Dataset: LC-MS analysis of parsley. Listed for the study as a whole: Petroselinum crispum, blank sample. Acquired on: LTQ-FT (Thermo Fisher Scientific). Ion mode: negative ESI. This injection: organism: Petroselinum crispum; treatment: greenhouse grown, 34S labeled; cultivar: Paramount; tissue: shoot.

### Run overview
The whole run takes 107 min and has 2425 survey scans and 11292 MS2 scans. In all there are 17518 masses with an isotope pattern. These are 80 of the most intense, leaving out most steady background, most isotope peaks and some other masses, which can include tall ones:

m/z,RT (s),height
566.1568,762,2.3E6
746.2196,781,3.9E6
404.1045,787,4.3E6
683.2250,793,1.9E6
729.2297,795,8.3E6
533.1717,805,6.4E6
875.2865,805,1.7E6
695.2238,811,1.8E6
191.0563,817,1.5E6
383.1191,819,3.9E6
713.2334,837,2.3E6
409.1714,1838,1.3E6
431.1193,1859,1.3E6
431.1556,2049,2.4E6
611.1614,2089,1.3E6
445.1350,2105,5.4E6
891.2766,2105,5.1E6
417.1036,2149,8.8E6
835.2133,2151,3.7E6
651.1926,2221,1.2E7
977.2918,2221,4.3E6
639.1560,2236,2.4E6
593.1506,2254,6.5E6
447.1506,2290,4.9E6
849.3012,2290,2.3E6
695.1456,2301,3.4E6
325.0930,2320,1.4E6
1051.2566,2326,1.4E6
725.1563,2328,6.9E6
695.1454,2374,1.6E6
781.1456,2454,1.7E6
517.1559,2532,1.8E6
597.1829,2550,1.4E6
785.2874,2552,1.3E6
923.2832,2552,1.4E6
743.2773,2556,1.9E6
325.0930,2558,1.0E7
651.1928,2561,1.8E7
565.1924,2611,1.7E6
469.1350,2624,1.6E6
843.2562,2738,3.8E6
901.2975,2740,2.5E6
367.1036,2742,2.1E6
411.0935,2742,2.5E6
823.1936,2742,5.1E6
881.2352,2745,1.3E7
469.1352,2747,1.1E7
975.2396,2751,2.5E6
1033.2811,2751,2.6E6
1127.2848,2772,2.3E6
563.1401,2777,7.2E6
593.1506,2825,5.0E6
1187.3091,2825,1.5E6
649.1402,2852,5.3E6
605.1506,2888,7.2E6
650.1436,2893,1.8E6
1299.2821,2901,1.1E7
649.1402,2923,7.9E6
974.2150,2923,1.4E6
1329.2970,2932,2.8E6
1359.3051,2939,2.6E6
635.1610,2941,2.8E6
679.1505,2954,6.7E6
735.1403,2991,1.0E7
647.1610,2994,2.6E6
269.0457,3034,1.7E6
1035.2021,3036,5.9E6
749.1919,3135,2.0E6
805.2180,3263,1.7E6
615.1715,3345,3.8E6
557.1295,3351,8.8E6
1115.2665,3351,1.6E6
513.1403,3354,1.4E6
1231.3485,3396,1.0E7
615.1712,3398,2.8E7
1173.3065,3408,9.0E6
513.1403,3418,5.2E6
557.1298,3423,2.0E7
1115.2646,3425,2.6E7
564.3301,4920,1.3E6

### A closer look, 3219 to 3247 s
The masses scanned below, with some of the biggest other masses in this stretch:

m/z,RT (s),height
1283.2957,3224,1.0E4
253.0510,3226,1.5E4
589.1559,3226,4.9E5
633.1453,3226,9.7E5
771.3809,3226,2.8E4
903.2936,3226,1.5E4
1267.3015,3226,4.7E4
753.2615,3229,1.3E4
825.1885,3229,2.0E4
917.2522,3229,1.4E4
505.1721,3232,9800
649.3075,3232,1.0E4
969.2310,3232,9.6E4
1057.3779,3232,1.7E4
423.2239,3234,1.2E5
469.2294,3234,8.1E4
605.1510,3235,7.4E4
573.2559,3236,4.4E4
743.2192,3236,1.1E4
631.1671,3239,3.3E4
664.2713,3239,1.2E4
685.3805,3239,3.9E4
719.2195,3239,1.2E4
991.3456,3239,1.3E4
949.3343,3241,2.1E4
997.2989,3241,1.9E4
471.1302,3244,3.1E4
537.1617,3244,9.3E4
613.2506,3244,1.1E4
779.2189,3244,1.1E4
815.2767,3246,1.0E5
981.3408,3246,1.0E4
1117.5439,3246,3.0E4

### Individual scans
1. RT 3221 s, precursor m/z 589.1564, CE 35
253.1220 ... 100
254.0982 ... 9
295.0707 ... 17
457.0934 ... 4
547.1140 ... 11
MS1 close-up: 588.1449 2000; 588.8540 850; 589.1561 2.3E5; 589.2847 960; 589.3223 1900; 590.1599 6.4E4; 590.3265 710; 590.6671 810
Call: Ion formula C28H29O14-; adduct and structure open. This scan alone may not settle the call.

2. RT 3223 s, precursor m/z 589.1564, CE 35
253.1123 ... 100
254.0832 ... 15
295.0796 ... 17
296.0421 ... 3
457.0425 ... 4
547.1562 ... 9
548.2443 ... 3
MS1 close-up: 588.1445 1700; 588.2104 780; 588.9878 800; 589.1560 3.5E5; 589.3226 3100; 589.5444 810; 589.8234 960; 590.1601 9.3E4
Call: Ion formula C28H29O14-; adduct and structure open. This scan alone may not settle the call. Much of the strong signal is not assigned to this ion.

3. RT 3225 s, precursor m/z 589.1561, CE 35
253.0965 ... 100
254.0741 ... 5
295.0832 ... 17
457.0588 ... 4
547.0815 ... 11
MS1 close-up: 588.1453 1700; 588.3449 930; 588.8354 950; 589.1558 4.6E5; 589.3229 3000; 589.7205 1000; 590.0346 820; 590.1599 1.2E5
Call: Ion formula C28H29O14-; adduct and structure open. This scan alone may not settle the call. Much of the strong signal is not assigned to this ion.

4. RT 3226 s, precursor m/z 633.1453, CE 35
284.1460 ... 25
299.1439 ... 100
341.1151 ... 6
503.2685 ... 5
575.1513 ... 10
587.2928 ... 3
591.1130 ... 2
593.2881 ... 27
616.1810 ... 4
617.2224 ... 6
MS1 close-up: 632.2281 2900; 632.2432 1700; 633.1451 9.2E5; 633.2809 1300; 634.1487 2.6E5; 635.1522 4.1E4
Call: Best ion formula, uncertain: C29H29O16-. This scan alone may not settle the call.
Peak assignments: 299.1439 = C22H19O-

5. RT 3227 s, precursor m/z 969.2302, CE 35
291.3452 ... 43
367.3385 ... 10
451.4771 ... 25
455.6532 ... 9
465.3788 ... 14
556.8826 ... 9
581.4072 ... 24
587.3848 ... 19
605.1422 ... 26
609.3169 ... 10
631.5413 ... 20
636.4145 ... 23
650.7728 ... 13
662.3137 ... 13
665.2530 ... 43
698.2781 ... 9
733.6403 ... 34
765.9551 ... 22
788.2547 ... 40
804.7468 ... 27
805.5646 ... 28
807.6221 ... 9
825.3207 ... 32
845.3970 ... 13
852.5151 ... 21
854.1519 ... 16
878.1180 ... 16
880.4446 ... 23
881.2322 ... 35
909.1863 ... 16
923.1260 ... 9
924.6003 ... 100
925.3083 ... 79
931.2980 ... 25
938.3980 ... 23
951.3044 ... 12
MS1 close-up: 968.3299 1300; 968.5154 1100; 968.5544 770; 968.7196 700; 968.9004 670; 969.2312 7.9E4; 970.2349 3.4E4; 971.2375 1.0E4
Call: Best ion formula, uncertain: C45H45O24-. Much of the strong signal is not assigned to this ion.

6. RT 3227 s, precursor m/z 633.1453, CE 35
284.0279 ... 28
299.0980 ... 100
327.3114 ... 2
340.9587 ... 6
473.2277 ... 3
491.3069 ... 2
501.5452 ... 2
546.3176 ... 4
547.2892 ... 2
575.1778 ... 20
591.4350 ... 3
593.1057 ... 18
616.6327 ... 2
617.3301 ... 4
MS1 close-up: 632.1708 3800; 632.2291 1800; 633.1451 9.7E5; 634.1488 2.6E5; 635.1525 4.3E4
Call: Best ion formula, uncertain: C29H29O16-. This scan alone may not settle the call.
Peak assignments: 299.0980 = C10H19O10-

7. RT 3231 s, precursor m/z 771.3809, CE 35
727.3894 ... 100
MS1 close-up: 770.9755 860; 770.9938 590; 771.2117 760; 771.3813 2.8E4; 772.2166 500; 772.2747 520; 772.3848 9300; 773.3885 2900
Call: Best ion formula, uncertain: C38H59O16-.
Peak assignments: 727.3894 = C37H59O14- loss of CO2

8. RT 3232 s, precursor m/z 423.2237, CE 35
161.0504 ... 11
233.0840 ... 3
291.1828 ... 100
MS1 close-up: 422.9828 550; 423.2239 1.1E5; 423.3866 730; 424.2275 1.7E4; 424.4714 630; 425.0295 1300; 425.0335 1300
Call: Best ion formula, uncertain: C19H35O10-.

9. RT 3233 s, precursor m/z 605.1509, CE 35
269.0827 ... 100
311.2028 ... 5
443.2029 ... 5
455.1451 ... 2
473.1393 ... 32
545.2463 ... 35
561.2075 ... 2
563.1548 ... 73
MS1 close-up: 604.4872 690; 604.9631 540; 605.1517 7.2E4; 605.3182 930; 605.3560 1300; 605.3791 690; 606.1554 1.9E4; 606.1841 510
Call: Ion formula C28H29O15-; adduct and structure open. This scan alone may not settle the call. Much of the strong signal is not assigned to this ion.

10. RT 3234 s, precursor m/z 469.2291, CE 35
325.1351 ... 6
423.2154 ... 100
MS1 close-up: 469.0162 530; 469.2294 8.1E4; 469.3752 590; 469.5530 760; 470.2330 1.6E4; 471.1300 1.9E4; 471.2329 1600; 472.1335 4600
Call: Best ion formula, uncertain: C20H37O12-. This ion alone may not settle the call. Much of the strong signal is not assigned to this ion.

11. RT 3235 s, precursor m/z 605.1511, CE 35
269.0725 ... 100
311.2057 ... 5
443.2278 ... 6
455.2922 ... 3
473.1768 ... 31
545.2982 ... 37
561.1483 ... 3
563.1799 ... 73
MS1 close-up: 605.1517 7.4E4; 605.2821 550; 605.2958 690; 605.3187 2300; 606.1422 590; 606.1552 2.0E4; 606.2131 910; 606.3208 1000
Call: Ion formula C28H29O15-; adduct and structure open. This scan alone may not settle the call. Much of the strong signal is not assigned to this ion.

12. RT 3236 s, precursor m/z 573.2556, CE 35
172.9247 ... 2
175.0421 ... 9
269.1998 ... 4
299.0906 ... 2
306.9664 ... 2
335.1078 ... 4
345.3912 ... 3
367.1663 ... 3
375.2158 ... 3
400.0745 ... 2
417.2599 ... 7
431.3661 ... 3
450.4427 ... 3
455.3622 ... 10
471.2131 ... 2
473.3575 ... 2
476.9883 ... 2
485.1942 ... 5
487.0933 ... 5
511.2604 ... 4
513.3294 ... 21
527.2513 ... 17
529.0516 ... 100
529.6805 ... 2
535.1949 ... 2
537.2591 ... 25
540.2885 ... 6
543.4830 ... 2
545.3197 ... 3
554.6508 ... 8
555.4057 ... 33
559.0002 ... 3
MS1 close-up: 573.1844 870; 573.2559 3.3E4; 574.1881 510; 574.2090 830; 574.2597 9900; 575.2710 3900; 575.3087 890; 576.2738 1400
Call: Best ion formula, uncertain: C27H41O13-. Much of the strong signal is not assigned to this ion.

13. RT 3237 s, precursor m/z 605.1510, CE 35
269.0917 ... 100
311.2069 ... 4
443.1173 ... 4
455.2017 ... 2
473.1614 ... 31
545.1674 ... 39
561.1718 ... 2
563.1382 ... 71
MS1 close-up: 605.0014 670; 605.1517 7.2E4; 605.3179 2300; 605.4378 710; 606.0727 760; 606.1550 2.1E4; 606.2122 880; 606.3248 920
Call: Ion formula C28H29O15-; adduct and structure open. This scan alone may not settle the call. Much of the strong signal is not assigned to this ion.

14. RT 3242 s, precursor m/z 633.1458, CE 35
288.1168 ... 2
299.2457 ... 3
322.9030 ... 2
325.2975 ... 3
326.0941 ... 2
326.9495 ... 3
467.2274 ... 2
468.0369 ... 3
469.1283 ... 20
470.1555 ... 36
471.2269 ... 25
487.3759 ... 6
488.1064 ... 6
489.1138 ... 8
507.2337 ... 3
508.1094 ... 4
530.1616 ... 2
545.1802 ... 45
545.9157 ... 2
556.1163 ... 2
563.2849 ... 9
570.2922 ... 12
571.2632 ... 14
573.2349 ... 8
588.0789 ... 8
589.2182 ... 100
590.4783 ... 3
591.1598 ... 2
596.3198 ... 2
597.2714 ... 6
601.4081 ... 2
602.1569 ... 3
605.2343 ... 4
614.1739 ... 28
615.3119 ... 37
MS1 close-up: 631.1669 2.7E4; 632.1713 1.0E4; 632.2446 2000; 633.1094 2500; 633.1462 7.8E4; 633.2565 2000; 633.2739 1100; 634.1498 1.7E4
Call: Best ion formula, uncertain: C29H29O16-. This scan alone may not settle the call. Much of the strong signal is not assigned to this ion.

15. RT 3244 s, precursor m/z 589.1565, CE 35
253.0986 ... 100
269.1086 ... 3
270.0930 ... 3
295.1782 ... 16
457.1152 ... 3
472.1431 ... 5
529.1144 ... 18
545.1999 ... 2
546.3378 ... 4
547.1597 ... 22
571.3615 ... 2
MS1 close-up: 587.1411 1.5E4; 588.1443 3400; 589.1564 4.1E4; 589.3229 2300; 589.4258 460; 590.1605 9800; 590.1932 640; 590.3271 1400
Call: Ion formula C28H29O14-; adduct and structure open. This scan alone may not settle the call. Much of the strong signal is not assigned to this ion.

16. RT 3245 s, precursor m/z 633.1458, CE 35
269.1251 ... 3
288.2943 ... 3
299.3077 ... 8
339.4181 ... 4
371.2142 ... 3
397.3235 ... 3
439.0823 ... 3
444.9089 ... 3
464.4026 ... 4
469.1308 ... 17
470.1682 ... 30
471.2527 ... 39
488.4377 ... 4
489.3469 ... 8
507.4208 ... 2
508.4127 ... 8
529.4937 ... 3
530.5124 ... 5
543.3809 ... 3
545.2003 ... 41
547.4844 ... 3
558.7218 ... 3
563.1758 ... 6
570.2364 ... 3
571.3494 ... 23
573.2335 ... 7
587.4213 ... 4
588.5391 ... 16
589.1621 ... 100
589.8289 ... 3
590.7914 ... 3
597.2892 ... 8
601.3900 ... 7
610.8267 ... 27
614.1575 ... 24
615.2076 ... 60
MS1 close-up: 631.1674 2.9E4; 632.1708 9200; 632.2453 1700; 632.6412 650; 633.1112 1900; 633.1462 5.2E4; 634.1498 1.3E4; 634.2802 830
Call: Best ion formula, uncertain: C29H29O16-. This scan alone may not settle the call. Much of the strong signal is not assigned to this ion.

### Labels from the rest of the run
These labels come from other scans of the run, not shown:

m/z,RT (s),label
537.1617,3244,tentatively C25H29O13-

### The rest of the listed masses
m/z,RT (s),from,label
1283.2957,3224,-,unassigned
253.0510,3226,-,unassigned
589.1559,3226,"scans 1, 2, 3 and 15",probably C28H29O14-
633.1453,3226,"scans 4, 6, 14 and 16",tentatively C29H29O16-
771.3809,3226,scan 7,tentatively C38H59O16-
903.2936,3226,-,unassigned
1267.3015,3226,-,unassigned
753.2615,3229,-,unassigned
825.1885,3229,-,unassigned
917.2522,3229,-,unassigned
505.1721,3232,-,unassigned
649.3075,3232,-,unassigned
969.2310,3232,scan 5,tentatively C45H45O24- (the spectrum may be mixed)
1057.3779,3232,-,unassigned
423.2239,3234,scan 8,tentatively C19H35O10-
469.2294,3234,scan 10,tentatively C20H37O12- (the spectrum may be mixed)
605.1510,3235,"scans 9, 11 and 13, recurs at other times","probably C28H29O15- (the spectrum may be mixed) (perhaps background, or a peak's tail)"
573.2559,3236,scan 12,tentatively C27H41O13- (the spectrum may be mixed)
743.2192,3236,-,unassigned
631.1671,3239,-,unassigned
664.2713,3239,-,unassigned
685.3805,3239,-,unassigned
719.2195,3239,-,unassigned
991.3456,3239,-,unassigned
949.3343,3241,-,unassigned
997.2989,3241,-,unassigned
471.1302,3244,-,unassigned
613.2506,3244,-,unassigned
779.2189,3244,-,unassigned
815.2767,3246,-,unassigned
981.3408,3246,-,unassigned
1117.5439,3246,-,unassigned